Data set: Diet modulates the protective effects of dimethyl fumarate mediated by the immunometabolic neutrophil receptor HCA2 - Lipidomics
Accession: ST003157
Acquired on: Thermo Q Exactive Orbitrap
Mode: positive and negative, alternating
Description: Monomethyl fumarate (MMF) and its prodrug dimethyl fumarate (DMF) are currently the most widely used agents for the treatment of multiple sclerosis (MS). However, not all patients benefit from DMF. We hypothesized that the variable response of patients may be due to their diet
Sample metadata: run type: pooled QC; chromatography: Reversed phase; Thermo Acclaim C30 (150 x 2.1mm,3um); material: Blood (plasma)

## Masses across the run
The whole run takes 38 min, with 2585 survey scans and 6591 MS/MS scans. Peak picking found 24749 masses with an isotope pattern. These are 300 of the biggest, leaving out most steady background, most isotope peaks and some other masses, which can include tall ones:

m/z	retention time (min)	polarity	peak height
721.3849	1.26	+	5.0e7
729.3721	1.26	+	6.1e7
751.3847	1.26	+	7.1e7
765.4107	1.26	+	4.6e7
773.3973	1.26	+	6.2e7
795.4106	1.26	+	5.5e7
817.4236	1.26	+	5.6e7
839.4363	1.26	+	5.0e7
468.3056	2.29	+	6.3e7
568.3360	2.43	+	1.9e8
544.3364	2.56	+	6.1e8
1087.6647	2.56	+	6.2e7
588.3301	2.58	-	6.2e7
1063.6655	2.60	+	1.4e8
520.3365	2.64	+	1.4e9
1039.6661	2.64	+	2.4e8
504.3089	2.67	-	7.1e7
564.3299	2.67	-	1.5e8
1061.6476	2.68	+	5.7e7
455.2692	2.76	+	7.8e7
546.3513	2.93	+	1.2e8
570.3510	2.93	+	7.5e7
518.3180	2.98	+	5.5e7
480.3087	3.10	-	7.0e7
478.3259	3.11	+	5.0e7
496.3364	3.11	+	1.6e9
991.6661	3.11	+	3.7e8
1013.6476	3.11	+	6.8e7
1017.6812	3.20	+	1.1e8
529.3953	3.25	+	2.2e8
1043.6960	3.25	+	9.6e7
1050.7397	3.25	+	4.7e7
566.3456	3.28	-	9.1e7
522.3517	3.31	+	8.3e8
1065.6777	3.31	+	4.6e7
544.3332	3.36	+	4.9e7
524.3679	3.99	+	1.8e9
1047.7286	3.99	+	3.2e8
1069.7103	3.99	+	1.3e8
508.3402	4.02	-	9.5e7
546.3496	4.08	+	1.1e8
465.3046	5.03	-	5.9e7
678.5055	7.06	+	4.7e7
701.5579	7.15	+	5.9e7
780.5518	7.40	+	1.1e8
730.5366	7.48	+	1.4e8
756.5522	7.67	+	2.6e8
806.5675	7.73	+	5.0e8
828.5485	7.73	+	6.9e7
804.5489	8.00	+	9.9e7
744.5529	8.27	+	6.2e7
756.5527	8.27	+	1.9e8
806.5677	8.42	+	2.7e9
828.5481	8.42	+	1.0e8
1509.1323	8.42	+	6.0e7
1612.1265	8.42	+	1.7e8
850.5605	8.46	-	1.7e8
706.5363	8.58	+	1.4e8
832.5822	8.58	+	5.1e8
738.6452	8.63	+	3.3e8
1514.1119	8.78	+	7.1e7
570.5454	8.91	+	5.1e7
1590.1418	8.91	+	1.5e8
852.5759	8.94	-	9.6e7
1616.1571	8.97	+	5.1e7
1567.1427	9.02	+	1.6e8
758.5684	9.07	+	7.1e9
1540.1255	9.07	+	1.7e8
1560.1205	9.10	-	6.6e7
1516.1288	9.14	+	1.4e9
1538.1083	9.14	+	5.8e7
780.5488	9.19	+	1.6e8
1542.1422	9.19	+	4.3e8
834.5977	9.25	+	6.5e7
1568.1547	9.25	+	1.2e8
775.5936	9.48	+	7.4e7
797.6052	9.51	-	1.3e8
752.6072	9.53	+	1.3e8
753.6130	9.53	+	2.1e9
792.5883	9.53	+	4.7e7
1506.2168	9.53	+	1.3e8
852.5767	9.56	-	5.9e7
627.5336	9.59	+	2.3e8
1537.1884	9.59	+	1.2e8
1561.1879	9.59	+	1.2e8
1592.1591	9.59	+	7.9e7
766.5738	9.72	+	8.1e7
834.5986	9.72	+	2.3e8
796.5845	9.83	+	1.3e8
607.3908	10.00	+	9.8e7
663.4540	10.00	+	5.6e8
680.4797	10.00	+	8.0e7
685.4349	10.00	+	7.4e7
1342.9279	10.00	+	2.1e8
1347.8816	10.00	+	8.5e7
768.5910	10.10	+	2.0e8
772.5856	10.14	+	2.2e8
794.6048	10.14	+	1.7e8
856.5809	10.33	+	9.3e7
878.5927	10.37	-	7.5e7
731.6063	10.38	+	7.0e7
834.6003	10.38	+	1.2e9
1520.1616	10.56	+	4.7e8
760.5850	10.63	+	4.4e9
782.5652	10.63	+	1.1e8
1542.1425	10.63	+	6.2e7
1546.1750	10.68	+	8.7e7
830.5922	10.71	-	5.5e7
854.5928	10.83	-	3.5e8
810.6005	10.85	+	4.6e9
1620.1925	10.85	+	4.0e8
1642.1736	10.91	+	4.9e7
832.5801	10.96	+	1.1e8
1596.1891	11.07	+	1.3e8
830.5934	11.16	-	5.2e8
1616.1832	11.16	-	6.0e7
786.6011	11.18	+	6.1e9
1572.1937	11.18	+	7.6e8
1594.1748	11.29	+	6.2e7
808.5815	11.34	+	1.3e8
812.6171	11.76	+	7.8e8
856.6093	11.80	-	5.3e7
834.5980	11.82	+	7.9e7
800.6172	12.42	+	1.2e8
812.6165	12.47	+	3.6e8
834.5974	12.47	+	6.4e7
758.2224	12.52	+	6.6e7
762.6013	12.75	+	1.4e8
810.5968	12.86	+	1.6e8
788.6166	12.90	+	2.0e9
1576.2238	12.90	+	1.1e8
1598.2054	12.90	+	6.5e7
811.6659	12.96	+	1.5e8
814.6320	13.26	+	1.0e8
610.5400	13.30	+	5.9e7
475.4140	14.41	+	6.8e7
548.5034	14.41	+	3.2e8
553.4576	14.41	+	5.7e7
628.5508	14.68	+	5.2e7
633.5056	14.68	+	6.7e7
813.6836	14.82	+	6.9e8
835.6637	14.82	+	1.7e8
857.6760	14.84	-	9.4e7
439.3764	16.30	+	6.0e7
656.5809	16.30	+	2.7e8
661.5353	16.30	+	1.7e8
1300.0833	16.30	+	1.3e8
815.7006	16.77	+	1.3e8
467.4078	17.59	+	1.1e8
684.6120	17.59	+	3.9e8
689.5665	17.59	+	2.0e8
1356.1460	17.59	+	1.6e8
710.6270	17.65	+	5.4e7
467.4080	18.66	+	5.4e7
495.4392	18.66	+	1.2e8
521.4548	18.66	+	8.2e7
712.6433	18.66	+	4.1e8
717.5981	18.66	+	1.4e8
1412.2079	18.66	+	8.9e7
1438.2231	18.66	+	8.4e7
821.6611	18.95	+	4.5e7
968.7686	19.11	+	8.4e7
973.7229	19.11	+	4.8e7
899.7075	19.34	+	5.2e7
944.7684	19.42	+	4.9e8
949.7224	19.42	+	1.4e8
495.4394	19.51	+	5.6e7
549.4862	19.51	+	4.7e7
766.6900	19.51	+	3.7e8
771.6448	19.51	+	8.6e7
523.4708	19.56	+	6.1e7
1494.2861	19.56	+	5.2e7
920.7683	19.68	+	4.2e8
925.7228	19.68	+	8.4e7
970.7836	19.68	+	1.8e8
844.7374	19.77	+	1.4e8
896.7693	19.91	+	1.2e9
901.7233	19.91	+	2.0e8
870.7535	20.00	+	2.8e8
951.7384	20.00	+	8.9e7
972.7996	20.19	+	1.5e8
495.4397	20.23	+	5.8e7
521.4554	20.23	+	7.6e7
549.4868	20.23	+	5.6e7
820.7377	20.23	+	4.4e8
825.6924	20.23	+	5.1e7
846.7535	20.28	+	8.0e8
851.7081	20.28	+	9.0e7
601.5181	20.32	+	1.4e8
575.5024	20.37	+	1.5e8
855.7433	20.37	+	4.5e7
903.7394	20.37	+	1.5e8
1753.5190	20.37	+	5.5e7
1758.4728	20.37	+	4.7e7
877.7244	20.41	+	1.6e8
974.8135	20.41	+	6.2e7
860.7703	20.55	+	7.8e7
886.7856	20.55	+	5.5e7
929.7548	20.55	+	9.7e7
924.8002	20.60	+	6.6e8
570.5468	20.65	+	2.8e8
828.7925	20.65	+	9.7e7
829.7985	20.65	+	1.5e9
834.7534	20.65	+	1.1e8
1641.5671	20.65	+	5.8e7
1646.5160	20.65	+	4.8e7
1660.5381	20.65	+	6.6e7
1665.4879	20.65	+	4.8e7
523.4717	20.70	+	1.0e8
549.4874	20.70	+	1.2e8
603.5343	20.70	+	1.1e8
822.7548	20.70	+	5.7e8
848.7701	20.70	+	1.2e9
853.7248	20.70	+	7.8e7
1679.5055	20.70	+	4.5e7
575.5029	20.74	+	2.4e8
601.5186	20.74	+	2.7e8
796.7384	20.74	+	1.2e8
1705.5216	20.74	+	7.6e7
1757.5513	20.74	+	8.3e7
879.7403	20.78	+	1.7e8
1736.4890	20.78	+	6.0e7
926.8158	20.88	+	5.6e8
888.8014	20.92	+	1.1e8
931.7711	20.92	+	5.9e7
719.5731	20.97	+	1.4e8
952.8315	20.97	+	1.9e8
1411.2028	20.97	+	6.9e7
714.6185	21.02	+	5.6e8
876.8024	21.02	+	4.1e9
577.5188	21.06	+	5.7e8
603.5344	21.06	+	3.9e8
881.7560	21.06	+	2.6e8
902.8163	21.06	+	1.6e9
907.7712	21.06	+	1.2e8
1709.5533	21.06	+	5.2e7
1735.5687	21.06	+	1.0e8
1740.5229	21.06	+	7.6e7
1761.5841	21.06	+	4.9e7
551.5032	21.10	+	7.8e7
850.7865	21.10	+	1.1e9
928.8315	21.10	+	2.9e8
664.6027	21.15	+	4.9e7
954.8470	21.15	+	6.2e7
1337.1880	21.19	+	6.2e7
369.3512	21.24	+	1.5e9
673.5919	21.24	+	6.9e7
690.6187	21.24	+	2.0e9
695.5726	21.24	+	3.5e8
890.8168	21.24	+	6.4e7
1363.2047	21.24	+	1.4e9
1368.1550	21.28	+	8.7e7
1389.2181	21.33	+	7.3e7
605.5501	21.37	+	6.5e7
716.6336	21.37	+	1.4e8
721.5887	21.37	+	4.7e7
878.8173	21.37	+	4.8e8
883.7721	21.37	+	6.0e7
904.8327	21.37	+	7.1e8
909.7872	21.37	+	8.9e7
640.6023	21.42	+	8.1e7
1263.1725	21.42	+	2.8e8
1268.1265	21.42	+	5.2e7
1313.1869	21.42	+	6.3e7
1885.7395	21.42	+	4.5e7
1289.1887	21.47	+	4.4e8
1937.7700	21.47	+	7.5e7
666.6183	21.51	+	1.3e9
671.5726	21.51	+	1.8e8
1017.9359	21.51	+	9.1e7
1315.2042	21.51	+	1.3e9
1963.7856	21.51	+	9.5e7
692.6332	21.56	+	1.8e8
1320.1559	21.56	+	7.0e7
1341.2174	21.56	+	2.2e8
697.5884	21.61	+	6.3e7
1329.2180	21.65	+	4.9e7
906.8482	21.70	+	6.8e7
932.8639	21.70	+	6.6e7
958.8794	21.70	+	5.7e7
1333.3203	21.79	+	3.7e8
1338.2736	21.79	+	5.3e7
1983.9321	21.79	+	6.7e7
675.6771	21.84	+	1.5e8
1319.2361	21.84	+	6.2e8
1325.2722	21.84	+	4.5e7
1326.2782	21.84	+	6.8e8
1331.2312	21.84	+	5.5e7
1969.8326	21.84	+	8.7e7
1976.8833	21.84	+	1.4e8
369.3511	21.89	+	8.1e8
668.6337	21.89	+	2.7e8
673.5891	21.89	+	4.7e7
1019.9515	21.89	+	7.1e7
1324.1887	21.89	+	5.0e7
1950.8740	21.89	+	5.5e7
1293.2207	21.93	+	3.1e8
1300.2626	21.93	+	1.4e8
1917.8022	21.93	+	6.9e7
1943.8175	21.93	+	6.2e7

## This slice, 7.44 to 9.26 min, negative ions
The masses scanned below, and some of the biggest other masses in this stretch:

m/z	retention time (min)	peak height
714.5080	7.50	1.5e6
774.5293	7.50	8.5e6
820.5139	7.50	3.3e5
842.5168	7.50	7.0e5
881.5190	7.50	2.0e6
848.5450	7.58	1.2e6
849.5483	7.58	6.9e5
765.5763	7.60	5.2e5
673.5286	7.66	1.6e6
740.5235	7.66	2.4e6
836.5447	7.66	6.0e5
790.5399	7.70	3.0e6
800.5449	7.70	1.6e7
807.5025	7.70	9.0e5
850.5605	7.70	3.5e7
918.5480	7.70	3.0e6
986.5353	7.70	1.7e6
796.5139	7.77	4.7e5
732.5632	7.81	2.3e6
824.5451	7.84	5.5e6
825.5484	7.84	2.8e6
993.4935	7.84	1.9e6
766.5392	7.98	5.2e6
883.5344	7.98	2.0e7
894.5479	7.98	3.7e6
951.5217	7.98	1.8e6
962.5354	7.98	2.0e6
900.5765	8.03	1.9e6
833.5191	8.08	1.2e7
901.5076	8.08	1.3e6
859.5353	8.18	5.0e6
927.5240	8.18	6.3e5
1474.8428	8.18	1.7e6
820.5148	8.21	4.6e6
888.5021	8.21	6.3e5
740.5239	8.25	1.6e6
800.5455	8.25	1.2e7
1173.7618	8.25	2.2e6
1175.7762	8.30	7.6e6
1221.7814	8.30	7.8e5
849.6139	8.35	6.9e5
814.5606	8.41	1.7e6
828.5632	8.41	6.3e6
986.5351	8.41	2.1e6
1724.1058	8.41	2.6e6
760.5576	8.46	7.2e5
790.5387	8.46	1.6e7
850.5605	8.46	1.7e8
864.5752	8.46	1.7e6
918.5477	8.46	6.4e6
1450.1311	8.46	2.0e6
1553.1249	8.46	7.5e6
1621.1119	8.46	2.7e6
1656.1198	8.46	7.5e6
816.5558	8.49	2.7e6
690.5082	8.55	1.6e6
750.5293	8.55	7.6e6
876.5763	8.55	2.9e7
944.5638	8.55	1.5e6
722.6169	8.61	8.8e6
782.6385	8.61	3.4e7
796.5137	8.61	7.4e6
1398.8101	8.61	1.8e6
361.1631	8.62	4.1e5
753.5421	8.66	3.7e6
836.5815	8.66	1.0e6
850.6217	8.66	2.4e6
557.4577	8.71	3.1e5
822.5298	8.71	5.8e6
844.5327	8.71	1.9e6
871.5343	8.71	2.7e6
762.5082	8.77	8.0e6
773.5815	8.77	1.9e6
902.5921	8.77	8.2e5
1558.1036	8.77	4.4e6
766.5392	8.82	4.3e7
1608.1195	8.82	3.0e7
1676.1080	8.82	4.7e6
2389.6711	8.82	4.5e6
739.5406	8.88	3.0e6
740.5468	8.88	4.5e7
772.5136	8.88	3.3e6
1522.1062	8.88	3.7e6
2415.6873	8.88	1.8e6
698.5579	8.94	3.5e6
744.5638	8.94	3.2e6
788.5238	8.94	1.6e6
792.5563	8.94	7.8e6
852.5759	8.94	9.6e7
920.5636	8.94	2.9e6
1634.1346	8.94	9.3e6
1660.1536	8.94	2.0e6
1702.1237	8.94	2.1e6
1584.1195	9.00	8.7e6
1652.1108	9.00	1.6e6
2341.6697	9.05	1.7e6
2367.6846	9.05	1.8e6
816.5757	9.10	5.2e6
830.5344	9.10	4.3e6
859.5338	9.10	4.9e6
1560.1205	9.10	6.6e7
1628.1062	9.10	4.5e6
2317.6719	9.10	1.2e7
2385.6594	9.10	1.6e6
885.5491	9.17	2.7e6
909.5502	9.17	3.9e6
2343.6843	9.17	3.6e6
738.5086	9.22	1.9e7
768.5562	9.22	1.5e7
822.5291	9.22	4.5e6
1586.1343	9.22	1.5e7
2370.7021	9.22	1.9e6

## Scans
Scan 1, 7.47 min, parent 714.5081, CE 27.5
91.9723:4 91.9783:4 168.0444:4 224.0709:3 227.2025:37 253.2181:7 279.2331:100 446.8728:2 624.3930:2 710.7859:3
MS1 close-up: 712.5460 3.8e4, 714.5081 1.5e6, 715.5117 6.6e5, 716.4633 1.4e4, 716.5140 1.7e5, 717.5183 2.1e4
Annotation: Ion C39H73NO8P-, likely [M-H]- of C39H74NO8P; structure open.
Chance of each structure for C39H74NO8P [M-H]-:
  CCCCCC=CCC=CCCCCCCCC(=O)OC(COC(=O)CCCCCCCCCCCCC)COP(=O)(O)OCCN(C)C 26%
  CCCCCC=CCC=CCCCCCCCC(=O)OCC(COP(=O)(O)OCCN(C)C)OC(=O)CCCCCCCCCCCCC 22%
  not listed 52%
Fragment ions:
  227.2025 = C14H27O2-
  253.2181 = C16H29O2-
  279.2331 = C18H31O2-

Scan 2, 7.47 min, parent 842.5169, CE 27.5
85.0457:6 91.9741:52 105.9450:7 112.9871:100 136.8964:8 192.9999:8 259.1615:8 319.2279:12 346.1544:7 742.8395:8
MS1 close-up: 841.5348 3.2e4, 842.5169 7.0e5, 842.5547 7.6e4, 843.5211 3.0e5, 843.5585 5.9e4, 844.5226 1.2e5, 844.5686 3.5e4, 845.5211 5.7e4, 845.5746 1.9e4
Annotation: Composition C42H78NNaO12P-; not identified further. Another ion of the same compound would help confirm this.
Fragment ions:
  192.9999 = C5H5O8-

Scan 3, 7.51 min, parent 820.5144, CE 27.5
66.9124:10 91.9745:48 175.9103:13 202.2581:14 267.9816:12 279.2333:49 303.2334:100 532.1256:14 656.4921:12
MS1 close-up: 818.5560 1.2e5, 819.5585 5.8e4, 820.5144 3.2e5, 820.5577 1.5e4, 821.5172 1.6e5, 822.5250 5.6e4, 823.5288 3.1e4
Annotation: Ion formula probably C43H76NNaO10P-. Another ion of the same compound would help confirm this.

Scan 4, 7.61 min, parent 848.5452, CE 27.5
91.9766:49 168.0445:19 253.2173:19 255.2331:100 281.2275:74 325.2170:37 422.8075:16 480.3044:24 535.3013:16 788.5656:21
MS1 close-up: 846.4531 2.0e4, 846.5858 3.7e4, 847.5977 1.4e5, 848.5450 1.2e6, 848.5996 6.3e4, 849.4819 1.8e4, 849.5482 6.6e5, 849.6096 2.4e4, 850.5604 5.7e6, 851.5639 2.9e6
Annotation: Probably PC 38:7, C46H78NO8P, as [M+HCOO]-.
Fragment ions:
  168.0445 = C4H11NO4P-
  253.2173 = C16H29O2-
  255.2331 = C16H31O2-

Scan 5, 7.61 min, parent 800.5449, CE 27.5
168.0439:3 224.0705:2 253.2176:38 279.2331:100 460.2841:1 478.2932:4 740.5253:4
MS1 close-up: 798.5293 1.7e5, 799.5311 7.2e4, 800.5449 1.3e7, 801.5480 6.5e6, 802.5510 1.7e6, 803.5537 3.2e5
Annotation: [M+HCOO]- of PC 16:1_18:2, C42H78NO8P (rule-based lipid annotation).
Fragment ions:
  253.2176 = C16H29O2-
  279.2331 = C18H31O2-
  478.2932 = C23H45NO7P-

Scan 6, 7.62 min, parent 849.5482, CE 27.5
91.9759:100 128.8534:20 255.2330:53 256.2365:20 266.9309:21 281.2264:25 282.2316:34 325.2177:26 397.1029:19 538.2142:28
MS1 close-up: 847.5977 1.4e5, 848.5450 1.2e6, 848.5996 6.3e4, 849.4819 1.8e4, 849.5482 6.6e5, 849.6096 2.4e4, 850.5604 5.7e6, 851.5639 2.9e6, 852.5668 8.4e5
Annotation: Probably PC 38:7, C46H78NO8P, as [M+HCOO]-. The selected precursor is its M+1 isotope peak.

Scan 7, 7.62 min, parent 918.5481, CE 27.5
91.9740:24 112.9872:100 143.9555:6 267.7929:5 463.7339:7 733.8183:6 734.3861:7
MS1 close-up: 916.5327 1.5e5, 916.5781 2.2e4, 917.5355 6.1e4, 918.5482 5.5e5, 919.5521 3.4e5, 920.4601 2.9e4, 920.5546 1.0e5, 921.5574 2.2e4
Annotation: Ion formula probably C48H82NNaO12P-. Another ion of the same compound would help confirm this.

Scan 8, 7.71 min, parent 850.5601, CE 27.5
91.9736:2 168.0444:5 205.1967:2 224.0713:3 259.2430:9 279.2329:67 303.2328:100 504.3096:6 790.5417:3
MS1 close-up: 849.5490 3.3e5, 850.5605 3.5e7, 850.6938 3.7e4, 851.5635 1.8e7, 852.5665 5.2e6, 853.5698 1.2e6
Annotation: Lipid: PC 18:2_20:4 (C46H80NO8P, [M+HCOO]-).
Fragment ions:
  168.0444 = C4H11NO4P-
  259.2430 = C19H31-
  279.2329 = C18H31O2-
  303.2328 = C20H31O2-
  504.3096 = C25H47NO7P-

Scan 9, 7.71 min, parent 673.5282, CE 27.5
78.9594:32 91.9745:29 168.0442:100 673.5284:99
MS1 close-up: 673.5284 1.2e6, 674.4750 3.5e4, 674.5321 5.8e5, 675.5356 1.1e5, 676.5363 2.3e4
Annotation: Ion C37H74N2O6P-, likely [M-H]- of C37H75N2O6P; structure open.
Fragment ions:
  78.9594 = O3P-
  168.0442 = C4H11NO4P-
  673.5284 = precursor

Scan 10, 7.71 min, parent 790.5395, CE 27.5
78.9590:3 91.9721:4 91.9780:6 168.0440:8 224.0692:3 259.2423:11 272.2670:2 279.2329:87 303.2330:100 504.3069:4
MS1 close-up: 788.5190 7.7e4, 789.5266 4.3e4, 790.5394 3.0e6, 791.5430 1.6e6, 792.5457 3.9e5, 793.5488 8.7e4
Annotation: Ion C45H77NO8P-, likely [M-H]- of C45H78NO8P; structure open.
Fragment ions:
  168.0440 = C4H11NO4P-
  259.2423 = C19H31-
  279.2329 = C18H31O2-
  303.2330 = C20H31O2-

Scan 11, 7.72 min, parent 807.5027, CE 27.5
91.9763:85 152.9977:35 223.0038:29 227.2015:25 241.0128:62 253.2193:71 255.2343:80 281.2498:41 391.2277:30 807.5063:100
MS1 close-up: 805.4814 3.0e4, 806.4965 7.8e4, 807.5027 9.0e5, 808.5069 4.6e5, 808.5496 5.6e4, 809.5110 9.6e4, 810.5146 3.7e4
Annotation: Fragments are those of a phosphatidylinositol. Mass fits PI 32:1, C41H77O13P, as [M-H]-.
Fragment ions:
  227.2015 = C14H27O2-
  241.0128 = C6H10O8P-
  253.2193 = C16H29O2-
  255.2343 = C16H31O2-
  281.2498 = C18H33O2-
  807.5063 = precursor

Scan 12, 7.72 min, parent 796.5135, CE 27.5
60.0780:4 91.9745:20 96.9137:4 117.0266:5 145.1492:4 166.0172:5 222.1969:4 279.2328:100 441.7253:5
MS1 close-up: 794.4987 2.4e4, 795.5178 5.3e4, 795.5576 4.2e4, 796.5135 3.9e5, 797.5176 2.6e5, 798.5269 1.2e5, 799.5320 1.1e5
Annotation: A weak lead: PE 38:5;O2, C43H76NO10P, [M-H]-.
Fragment ions:
  279.2328 = C18H31O2-

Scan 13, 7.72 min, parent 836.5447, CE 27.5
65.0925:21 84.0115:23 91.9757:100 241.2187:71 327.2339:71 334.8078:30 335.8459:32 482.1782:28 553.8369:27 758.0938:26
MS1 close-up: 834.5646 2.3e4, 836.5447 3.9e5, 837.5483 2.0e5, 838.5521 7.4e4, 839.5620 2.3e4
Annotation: Appears at about the same time as scan 5, and the two masses fit one molecule, C42H78NO8P, as [M+HCOO]- there and [M-H+CH3COONa]- here. Without that clue: Ion formula probably C46H79NO10P-. Class: Glycerophospholipids.
Fragment ions:
  241.2187 = C15H29O2-

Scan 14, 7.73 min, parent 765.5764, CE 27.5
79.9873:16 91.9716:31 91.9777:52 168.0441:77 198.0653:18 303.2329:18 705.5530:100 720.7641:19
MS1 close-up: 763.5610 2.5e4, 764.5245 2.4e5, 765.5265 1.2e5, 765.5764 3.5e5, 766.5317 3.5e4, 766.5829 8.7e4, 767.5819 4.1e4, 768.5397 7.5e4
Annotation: Probably SM 34:0;O3, C39H81N2O7P, as [M+HCOO]-.
Fragment ions:
  168.0441 = C4H11NO4P-
  303.2329 = C20H31O2-
  705.5530 = C38H78N2O7P- loss of C2H4O2

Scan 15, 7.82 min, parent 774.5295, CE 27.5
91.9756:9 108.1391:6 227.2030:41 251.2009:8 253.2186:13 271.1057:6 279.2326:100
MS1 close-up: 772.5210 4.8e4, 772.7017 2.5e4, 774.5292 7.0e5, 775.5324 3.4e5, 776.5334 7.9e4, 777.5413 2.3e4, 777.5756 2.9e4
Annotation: Ion C41H77NO10P-, likely [M+HCOO]- of C40H76NO8P; structure open.
Fragment ions:
  227.2030 = C14H27O2-
  251.2009 = C16H27O2-
  253.2186 = C16H29O2-
  279.2326 = C18H31O2-

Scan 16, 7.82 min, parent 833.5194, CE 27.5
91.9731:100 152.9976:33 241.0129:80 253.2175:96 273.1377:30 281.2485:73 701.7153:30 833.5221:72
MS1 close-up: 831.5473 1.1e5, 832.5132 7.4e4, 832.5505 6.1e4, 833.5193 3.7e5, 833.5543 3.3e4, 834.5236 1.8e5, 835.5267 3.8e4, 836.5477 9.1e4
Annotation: Level 3: PI 16:1_18:1 | C43H79O13P | [M-H]-.
Fragment ions:
  152.9976 = C3H6O5P-
  241.0129 = C6H10O8P-
  253.2175 = C16H29O2-
  281.2485 = C18H33O2-
  833.5221 = precursor

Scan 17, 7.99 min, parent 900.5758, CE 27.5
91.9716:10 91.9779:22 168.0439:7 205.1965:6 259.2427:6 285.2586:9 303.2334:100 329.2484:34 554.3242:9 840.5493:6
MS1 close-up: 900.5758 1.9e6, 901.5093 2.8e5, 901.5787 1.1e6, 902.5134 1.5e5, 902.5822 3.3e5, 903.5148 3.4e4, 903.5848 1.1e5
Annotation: The fragments point to phosphatidylcholine: PC 20:4_22:5, C50H82NO8P, [M+HCOO]-.
Fragment ions:
  168.0439 = C4H11NO4P-
  205.1965 = C15H25-
  259.2427 = C19H31-
  285.2586 = C21H33-
  303.2334 = C20H31O2-
  329.2484 = C22H33O2-

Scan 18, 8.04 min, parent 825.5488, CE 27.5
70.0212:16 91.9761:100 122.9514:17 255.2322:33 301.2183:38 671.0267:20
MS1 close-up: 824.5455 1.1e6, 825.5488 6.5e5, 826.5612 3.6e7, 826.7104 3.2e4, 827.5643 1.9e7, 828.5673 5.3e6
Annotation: Probably PC 36:5, C44H78NO8P, as [M+HCOO]-. The selected precursor is its M+1 isotope peak.

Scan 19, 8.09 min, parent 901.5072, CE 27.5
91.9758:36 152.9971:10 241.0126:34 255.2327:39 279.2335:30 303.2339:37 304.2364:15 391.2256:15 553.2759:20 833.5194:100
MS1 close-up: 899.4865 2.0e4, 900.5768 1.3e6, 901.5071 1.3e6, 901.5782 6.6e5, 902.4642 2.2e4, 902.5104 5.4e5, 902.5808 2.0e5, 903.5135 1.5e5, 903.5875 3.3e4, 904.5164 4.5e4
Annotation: This mass peaks at the same time as that of scan 16, and the two masses fit one molecule, C43H79O13P, as [M-H]- there and [M-H+HCOONa]- here. From this scan alone: Ion formula probably C46H78O15P-.
Fragment ions:
  152.9971 = C3H6O5P-
  241.0126 = C6H10O8P-
  255.2327 = C16H31O2-
  279.2335 = C18H31O2-
  303.2339 = C20H31O2-
  391.2256 = C19H36O6P-
  553.2759 = C25H46O11P-

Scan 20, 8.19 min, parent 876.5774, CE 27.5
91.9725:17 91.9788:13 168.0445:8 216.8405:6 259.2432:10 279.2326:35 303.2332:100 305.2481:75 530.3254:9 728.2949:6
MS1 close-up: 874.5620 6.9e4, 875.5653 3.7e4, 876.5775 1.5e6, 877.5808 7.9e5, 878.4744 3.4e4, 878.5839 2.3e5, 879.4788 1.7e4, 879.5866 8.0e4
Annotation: Ion C49H83NO10P-, likely [M+HCOO]- of C48H82NO8P; structure open. Class: Glycerophospholipids. A better scan would help confirm this.
Fragment ions:
  168.0445 = C4H11NO4P-
  259.2432 = C19H31-
  279.2326 = C18H31O2-
  303.2332 = C20H31O2-
  305.2481 = C20H33O2-
  530.3254 = C27H49NO7P-

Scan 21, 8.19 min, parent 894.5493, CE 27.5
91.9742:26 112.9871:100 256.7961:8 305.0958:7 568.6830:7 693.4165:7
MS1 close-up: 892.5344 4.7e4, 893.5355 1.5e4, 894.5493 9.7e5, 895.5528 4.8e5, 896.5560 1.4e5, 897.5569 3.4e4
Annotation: Probably PS 40:6, C46H78NO10P, as [M+CH3COO]-.
Fragment ions:
  112.9871 = C4HO4-
  693.4165 = C38H62O9P-

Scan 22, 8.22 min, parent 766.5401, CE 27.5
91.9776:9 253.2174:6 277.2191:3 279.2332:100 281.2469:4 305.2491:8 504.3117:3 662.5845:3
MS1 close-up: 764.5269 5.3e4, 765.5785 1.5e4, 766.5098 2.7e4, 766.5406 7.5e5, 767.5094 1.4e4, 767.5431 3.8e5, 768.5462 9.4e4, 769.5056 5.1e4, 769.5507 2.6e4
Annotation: Ion C43H77NO8P-, likely [M-H]- of C43H78NO8P; structure open.
Chance of each structure:
  CCCCCC=CCC=CCCCCCCCC(=O)OCC(COP(=O)(O)OCCN(C)C)OC(=O)CCCCCCCC=CCC=CCCCCC as [M-H]- 20%
  CCCCCC=CCC=CCCCCCCCC(=O)OCC(OC(=O)CCCCCCCC=CCC=CCCCCC)OP(=O)(O)OCC[N+](C)(C)C as [M-H]- 4%
  not listed 76%
Fragment ions:
  253.2174 = C16H29O2-
  279.2332 = C18H31O2-
  305.2491 = C20H33O2-

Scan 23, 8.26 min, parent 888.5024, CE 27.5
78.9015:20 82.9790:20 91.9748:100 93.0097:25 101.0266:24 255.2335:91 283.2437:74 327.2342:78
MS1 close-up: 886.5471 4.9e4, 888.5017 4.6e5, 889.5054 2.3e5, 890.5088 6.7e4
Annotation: Ion formula probably C46H76NNaO12P-. Class: Glycerophospholipids. Another ion of the same compound would help confirm this.
Fragment ions:
  255.2335 = C16H31O2-

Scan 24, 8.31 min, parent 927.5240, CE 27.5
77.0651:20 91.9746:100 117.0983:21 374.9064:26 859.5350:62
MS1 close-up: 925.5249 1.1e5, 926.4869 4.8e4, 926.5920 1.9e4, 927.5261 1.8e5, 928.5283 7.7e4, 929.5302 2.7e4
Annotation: Ion formula probably C48H80O15P-.

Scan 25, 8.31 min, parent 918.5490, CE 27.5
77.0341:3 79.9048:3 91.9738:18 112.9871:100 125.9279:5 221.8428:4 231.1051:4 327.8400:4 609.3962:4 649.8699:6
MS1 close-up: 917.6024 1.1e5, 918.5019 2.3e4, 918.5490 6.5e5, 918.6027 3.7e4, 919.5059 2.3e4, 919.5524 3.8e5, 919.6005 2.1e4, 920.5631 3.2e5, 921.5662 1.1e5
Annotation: A weak lead: PS 42:8, C48H78NO10P, [M+CH3COO]-.
Fragment ions:
  112.9871 = C4HO4-
  231.1051 = C14H15O3-
  609.3962 = C34H58O7P-

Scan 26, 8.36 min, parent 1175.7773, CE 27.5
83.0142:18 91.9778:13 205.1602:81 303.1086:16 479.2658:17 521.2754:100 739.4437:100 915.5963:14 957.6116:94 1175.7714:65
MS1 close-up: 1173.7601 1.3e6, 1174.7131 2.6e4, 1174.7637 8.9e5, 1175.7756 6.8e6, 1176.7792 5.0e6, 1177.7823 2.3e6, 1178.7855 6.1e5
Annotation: Tentative: Antioxidant 1010 (C73H108O12, [M-H]-), CC(C)(C)c1cc(CCC(=O)OCC(COC(=O)CCc2cc(C(C)(C)C)c(O)c(C(C)(C)C)c2)(COC(=O)CCc2cc(C(C)(C)C)c(O)c(C(C)(C)C)c2)COC(=O)CCc2cc(C(C)(C)C)c(O)c(C(C)(C)C)c2)cc(C(C)(C)C)c1O, or a close isomer.
Fragment ions:
  83.0142 = C4H3O2-
  205.1602 = C14H21O-
  915.5963 = C56H83O10-
  957.6116 = C58H85O11-
  1175.7714 = precursor

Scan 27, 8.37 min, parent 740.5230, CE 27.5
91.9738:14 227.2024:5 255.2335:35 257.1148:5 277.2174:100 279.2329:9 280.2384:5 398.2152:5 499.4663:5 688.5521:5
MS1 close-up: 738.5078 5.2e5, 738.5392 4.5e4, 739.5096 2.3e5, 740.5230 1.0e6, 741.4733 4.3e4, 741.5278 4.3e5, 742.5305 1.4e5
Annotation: Ion C41H75NO8P-, likely [M-H]- of C41H76NO8P; structure open.
Chance of each structure for C41H76NO8P [M-H]-:
  CCC=CCC=CCC=CCCCCCCCC(=O)OCC(COP(=O)(O)OCCN(C)C)OC(=O)CCCCCCCCCCCCCCC 19%
  CCC=CCC=CCC=CCCCCCCCC(=O)OC(COC(=O)CCCCCCCCCCCCCCC)COP(=O)(O)OCCN(C)C 18%
  not listed 63%
Fragment ions:
  227.2024 = C14H27O2-
  255.2335 = C16H31O2-
  257.1148 = C9H22O6P-
  277.2174 = C18H29O2-
  279.2329 = C18H31O2-

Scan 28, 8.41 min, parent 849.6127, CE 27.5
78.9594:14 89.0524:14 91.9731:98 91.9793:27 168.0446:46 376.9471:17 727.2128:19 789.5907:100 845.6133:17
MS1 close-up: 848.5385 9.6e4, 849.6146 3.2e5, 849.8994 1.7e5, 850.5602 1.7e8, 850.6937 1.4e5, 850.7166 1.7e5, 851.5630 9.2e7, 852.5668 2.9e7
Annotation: A weak lead: SM 42:6;O2, C47H85N2O6P, [M+HCOO]-.
Fragment ions:
  78.9594 = O3P-
  789.5907 = C46H82N2O6P- loss of C2H4O2

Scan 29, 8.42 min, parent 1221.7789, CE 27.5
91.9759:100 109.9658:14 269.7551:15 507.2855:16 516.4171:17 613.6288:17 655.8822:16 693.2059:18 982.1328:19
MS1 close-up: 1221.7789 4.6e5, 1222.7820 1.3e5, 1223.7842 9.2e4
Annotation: Elutes with scan 26, and together they fit one molecule, C73H108O12, as [M-H]- there and [M+HCOO]- here. So this ion is probably C74H109O14-.
Fragment ions:
  507.2855 = C24H43O11-

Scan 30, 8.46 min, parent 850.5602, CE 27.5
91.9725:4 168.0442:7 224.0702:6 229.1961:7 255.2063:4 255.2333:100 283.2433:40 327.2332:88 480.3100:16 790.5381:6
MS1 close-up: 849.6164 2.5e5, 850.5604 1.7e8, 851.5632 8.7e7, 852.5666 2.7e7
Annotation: Level 3: PC 16:0_22:6 | C46H80NO8P | [M+HCOO]-. Double-bond positions are not determined.
Fragment ions:
  168.0442 = C4H11NO4P-
  224.0702 = C7H15NO5P-
  229.1961 = C17H25-
  255.2333 = C16H31O2-
  283.2433 = C21H31-
  790.5381 = C45H77NO8P- loss of C2H4O2

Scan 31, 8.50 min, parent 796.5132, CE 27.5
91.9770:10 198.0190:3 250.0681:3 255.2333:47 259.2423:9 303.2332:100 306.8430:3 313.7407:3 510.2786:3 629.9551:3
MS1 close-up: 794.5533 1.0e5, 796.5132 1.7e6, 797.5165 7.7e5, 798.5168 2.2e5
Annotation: Ion C43H75NO10P-, likely [M-H]- of C43H76NO10P; structure open. Class: Glycerophospholipids.
Fragment ions:
  255.2333 = C16H31O2-
  259.2423 = C19H31-
  303.2332 = C20H31O2-

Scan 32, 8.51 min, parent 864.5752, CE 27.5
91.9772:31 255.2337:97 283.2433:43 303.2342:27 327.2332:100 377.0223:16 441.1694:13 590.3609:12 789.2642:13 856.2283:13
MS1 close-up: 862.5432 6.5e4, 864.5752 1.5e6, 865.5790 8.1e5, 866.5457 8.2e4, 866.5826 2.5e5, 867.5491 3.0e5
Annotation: Ion formula probably C48H83NO10P-.
Fragment ions:
  255.2337 = C16H31O2-
  283.2433 = C21H31-
  303.2342 = C20H31O2-
  590.3609 = C33H53NO6P-

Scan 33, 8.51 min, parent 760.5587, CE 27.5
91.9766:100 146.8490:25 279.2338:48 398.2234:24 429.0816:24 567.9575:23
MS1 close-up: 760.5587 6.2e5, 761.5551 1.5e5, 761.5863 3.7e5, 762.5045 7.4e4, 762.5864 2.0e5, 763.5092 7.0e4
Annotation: Composition C41H78NO11-; not identified further. Class: Sphingolipids. Another ion of the same compound would help confirm this.
Fragment ions:
  279.2338 = C18H31O2-

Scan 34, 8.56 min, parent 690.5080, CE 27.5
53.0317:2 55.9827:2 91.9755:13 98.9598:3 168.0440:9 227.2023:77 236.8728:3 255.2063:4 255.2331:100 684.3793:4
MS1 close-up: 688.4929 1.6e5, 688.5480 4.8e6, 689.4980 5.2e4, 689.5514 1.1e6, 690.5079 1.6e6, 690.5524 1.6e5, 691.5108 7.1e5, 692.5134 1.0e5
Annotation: Ion C37H73NO8P-, likely [M-H]- of C37H74NO8P; structure open. Class: Glycerophospholipids.
Fragment ions:
  168.0440 = C4H11NO4P-
  227.2023 = C14H27O2-
  255.2331 = C16H31O2-

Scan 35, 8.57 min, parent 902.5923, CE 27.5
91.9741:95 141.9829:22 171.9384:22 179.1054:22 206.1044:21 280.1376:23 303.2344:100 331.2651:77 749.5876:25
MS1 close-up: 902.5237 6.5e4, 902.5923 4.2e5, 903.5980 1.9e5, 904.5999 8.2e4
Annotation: Probably PC 42:8, C50H84NO8P, as [M+HCOO]-.
Fragment ions:
  206.1044 = C8H16NO5-
  303.2344 = C20H31O2-
  331.2651 = C22H35O2-
  749.5876 = C45H82O6P-

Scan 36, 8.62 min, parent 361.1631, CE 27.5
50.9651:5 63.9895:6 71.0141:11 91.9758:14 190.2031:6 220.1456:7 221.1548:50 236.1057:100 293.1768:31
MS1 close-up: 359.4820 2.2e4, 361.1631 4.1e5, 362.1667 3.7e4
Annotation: Ion C18H26NaO6-, likely [M-H+HCOONa]- of C17H26O4; structure open. Another ion of the same compound would help confirm this.
Fragment ions:
  71.0141 = C3H3O2-
  293.1768 = C17H25O4- loss of CHNaO2

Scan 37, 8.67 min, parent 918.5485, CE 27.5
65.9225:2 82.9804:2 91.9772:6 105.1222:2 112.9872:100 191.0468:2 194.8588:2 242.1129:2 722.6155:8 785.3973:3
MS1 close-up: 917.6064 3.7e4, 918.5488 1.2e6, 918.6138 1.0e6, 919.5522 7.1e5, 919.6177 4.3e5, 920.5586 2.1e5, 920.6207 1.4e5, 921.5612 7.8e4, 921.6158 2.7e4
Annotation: This mass peaks at the same time as that of scan 30, and the two masses fit one molecule, C46H80NO8P, as [M+HCOO]- there and [M+HCOO+HCOONa]- here. So this ion is probably C48H82NNaO12P-.
Fragment ions:
  722.6155 = C47H80NO4-

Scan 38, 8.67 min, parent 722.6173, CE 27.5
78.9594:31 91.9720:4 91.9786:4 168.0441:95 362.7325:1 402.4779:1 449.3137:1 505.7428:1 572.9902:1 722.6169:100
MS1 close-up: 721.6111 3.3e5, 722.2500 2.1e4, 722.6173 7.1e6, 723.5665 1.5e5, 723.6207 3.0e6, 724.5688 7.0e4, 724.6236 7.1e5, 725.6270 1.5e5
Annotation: Formula candidates: C39H85N3O6P-, score 0.22. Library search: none.

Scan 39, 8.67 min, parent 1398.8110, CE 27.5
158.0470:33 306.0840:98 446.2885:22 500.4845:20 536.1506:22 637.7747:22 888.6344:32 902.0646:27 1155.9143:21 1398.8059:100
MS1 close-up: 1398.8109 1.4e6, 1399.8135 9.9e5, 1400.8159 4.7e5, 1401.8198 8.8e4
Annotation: Ion formula probably C67H120N3O27-.
Chance of each structure for C67H121N3O27 [M-H]-:
  CCCCCCCCCCCCCC=CC(O)C(COC1OC(CO)C(OC2OC(CO)C(OC3OC(CO)C(O)C(O)C3NC(C)=O)C(OC3(C(=O)O)CC(O)C(NC(=O)CO)C(C(O)C(O)CO)O3)C2O)C(O)C1O)NC(=O)CCCCCCCCCCCCCCCCC 17%
  not listed 83%
Fragment ions:
  158.0470 = C6H8NO4-
  306.0840 = C11H16NO9-
  1398.8059 = precursor

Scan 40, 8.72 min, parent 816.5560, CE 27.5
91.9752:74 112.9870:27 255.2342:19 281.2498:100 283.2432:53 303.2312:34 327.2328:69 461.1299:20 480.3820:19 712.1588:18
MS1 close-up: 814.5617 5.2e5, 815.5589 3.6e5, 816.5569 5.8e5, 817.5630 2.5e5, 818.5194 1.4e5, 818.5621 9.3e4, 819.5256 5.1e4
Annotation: Ion C47H79NO8P-, likely [M-H]- of C47H80NO8P; structure open. Class: Glycerophospholipids. A better scan would help confirm this.
Chance of each structure for C47H80NO8P [M-H]-:
  CCC=CCC=CCC=CCC=CCC=CCC=CCCC(=O)OCC(COP(=O)(O)OCCN(C)C)OC(=O)CCCCCCCC=CCCCCCCCC 11%
  CCC=CCC=CCC=CCC=CCC=CCC=CCCC(=O)OC(COC(=O)CCCCCCCC=CCCCCCCCC)COP(=O)(O)OCCN(C)C 8%
  CCC=CCC=CCC=CCC=CCC=CCCCC(=O)OCC(COP(=O)(O)OCCN(C)C)OC(=O)CCCCCCCCCC=CCC=CCCCCC 3%
  not listed 78%
Fragment ions:
  255.2342 = C16H31O2-
  281.2498 = C18H33O2-
  283.2432 = C21H31-
  480.3820 = C25H55NO5P-

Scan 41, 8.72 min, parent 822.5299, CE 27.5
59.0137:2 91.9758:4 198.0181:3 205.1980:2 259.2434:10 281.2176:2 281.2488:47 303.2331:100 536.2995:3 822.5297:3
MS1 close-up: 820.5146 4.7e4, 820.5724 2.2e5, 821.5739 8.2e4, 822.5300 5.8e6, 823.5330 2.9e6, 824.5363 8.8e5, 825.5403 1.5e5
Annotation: Probably PS 39:5, C45H78NO10P, as [M-H]-.
Fragment ions:
  259.2434 = C19H31-
  281.2488 = C18H33O2-
  303.2331 = C20H31O2-
  822.5297 = precursor

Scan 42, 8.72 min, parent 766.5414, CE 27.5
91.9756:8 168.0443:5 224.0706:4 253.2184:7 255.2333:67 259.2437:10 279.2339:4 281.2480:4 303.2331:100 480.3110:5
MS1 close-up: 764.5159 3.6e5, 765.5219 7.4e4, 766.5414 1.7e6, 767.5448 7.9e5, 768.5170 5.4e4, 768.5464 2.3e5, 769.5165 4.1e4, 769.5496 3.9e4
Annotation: Ion C43H77NO8P-, likely [M-H]- of C43H78NO8P; structure open.
Chance of each structure for C43H78NO8P [M-H]-:
  CCCCCC=CCC=CCC=CCC=CCCCC(=O)OC(COC(=O)CCCCCCCCCCCCCCC)COP(=O)(O)OCCN(C)C 17%
  CCC=CCC=CCC=CCC=CCCCCCCC(=O)OCC(COP(=O)(O)OCCN(C)C)OC(=O)CCCCCCCCCCCCCCC 6%
  not listed 77%
Fragment ions:
  168.0443 = C4H11NO4P-
  253.2184 = C16H29O2-
  255.2333 = C16H31O2-
  259.2437 = C19H31-
  279.2339 = C18H31O2-
  303.2331 = C20H31O2-
  480.3110 = C23H47NO7P-

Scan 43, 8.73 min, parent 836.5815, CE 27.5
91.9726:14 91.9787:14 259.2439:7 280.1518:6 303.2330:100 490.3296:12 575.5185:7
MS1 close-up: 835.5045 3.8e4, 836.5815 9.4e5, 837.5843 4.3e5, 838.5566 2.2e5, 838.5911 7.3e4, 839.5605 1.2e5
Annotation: Ion C47H83NO9P-, likely [M+HCOO]- of C46H82NO7P; structure open. Class: Glycerophospholipids.
Fragment ions:
  259.2439 = C19H31-
  303.2330 = C20H31O2-
  490.3296 = C25H49NO6P-

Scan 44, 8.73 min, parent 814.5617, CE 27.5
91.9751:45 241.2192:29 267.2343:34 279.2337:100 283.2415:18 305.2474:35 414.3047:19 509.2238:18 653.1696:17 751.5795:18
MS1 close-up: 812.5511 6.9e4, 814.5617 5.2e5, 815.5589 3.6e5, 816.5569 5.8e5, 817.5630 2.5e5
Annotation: Ion formula probably C44H81NO10P-.
Fragment ions:
  241.2192 = C15H29O2-
  267.2343 = C17H31O2-
  279.2337 = C18H31O2-
  305.2474 = C20H33O2-
  414.3047 = C26H40NO3-

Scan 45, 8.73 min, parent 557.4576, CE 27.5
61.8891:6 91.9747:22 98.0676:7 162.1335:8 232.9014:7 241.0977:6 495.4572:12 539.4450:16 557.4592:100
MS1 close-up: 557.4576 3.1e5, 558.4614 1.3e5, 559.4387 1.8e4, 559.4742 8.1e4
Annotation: Ion formula probably C36H61O4-. A better scan would help confirm this.

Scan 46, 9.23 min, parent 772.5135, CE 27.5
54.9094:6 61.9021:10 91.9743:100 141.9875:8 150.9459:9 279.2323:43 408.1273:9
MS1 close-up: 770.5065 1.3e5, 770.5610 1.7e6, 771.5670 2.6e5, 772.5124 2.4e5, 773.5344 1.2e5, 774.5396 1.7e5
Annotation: Ion formula probably C41H75NO10P-. Class: Glycerophospholipids.
Fragment ions:
  279.2323 = C18H31O2-

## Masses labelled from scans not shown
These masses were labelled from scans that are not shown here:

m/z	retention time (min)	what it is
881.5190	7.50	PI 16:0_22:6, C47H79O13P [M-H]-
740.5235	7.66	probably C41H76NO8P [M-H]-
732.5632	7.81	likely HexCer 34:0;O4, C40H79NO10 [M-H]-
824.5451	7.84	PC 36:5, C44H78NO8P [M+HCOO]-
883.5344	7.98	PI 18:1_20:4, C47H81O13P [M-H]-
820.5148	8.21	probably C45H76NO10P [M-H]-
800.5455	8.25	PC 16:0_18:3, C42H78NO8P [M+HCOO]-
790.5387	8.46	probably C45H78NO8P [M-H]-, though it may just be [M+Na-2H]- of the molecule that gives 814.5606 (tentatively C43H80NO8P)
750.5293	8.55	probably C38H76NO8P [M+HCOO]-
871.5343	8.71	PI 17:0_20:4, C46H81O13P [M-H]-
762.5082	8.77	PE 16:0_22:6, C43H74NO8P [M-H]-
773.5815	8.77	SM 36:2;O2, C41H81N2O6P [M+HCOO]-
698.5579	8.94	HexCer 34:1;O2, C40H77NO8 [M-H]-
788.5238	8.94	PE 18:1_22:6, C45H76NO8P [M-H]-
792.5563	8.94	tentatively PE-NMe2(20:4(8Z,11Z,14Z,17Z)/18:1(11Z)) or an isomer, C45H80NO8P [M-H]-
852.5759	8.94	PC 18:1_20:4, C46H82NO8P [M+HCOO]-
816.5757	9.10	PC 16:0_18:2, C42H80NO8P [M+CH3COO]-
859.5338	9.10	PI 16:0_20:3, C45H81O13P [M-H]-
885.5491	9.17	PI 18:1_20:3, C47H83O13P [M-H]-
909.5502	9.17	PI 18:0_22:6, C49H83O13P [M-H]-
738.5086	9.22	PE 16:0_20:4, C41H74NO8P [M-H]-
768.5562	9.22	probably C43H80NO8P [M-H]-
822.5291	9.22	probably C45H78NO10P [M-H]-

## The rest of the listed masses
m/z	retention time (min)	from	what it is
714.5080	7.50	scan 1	probably C39H74NO8P [M-H]-
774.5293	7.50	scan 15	probably C40H76NO8P [M+HCOO]-
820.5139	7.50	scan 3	tentatively C43H76NNaO10P-
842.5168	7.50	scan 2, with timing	probably [M+HCOO+HCOONa]- of the molecule that gives 774.5293 (C40H76NO8P)
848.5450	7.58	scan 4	likely PC 38:7, C46H78NO8P [M+HCOO]-
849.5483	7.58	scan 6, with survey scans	probably an isotope peak of 848.5450
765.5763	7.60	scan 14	likely SM 34:0;O3, C39H81N2O7P [M+HCOO]-
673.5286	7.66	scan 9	probably C37H75N2O6P [M-H]-
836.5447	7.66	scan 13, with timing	tentatively C46H79NO10P-, though it may just be [M-H+CH3COONa]- of the molecule that gives 800.5449 (PC 16:1_18:2)
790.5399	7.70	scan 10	probably C45H78NO8P [M-H]-
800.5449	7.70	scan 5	PC 16:1_18:2, C42H78NO8P [M+HCOO]-
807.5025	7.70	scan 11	PI 32:1, C41H77O13P [M-H]-
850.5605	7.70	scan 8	PC 18:2_20:4, C46H80NO8P [M+HCOO]-
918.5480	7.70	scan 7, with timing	probably [M+HCOO+HCOONa]- of the molecule that gives 850.5605 (PC 18:2_20:4)
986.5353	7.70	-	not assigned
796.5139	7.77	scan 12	tentatively PE 38:5;O2, C43H76NO10P [M-H]-
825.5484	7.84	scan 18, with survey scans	probably an isotope peak of 824.5451
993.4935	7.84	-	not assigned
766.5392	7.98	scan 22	probably C43H78NO8P [M-H]-
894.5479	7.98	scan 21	likely PS 40:6, C46H78NO10P [M+CH3COO]-
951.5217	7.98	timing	probably [M-H+HCOONa]- of the molecule that gives 883.5344 (PI 18:1_20:4)
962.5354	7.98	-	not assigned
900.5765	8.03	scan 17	PC 20:4_22:5, C50H82NO8P [M+HCOO]-
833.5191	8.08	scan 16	PI 16:1_18:1, C43H79O13P [M-H]-
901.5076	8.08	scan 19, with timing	tentatively C46H78O15P-, though it may just be [M-H+HCOONa]- of the molecule that gives 833.5191 (PI 16:1_18:1)
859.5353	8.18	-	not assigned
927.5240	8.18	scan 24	tentatively C48H80O15P-
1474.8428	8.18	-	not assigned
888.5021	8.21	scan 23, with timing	probably [M-H+HCOONa]- of the molecule that gives 820.5148 (C45H76NO10P)
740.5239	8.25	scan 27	probably C41H76NO8P [M-H]-
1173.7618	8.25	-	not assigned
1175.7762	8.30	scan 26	tentatively Antioxidant 1010 or an isomer, C73H108O12 [M-H]-, usually a lab contaminant
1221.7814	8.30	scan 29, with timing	probably [M+HCOO]- of the molecule that gives 1175.7762 (tentatively Antioxidant 1010 or an isomer), usually a lab contaminant
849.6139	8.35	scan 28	tentatively SM 42:6;O2, C47H85N2O6P [M+HCOO]-
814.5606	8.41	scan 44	tentatively C44H81NO10P-
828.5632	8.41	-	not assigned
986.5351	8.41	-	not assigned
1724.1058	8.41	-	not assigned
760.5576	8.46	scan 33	probably C41H78NO11-
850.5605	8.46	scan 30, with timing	PC 16:0_22:6, C46H80NO8P [M+HCOO]-, though it may just be [M-H+CH3COONa]- of the molecule that gives 814.5606 (tentatively C43H80NO8P)
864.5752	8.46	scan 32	tentatively C48H83NO10P-
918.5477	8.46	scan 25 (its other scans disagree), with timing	tentatively PS 42:8, C48H78NO10P [M+CH3COO]-, though it may just be [M+HCOO+HCOONa]- of the molecule that gives 850.5605 (PC 16:0_22:6)
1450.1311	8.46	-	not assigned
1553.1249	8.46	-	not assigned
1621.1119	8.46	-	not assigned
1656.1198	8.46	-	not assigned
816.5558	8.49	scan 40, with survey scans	probably an isotope peak of 815.5543, and not the ion that its scan alone suggests
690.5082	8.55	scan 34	probably C37H74NO8P [M-H]-
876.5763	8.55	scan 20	probably C48H82NO8P [M+HCOO]-
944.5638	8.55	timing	probably [M+HCOO+HCOONa]- of the molecule that gives 876.5763 (C48H82NO8P)
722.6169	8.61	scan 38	not assigned
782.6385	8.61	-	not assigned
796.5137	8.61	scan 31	probably C43H76NO10P [M-H]-
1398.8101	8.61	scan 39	tentatively C67H120N3O27-
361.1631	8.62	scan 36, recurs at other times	probably C17H26O4 [M-H+HCOONa]- (perhaps background, or a peak's tail)
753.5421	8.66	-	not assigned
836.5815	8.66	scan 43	probably C46H82NO7P [M+HCOO]-
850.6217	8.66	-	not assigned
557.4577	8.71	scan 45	tentatively C36H61O4-
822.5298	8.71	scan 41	likely PS 39:5, C45H78NO10P [M-H]-
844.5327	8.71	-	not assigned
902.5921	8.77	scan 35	likely PC 42:8, C50H84NO8P [M+HCOO]-
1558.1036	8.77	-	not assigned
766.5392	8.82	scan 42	probably C43H78NO8P [M-H]-
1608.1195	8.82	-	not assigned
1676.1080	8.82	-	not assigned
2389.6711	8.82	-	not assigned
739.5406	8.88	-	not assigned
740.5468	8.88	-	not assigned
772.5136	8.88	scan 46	tentatively C41H75NO10P-
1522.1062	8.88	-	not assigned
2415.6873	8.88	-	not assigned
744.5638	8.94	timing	probably [M+HCOO]- of the molecule that gives 698.5579 (HexCer 34:1;O2)
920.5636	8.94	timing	probably [M+HCOO+HCOONa]- of the molecule that gives 852.5759 (PC 18:1_20:4)
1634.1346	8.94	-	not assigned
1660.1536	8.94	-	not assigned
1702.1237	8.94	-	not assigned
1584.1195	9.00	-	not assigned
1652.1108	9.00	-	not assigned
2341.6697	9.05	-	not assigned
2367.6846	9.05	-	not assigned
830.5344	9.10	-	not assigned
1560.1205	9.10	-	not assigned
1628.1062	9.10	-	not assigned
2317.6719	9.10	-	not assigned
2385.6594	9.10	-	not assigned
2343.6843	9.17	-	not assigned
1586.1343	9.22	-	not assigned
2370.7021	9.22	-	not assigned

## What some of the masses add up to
- At 7.50 min, 2 masses probably come from one molecule, C40H76NO8P: 774.5293 [M+HCOO]- and 842.5168 [M+HCOO+HCOONa]-.
- At 7.70 min, 2 masses probably come from one molecule, PC 18:2_20:4 (C46H80NO8P): 850.5605 [M+HCOO]- and 918.5480 [M+HCOO+HCOONa]-.
- At 7.98 min, 2 masses probably come from one molecule, PI 18:1_20:4 (C47H81O13P): 883.5344 [M-H]- and 951.5217 [M-H+HCOONa]-.
- At 8.21 min, 2 masses probably come from one molecule, C45H76NO10P: 820.5148 [M-H]- and 888.5021 [M-H+HCOONa]-.
- At 8.30 min, 2 masses probably come from one molecule, tentatively Antioxidant 1010 or an isomer (C73H108O12), usually a lab contaminant: 1175.7762 [M-H]- and 1221.7814 [M+HCOO]-.
- At 8.55 min, 2 masses probably come from one molecule, C48H82NO8P: 876.5763 [M+HCOO]- and 944.5638 [M+HCOO+HCOONa]-.
- At 8.94 min, 2 masses probably come from one molecule, PC 18:1_20:4 (C46H82NO8P): 852.5759 [M+HCOO]- and 920.5636 [M+HCOO+HCOONa]-.
- At 8.94 min, 2 masses probably come from one molecule, HexCer 34:1;O2 (C40H77NO8): 698.5579 [M-H]- and 744.5638 [M+HCOO]-.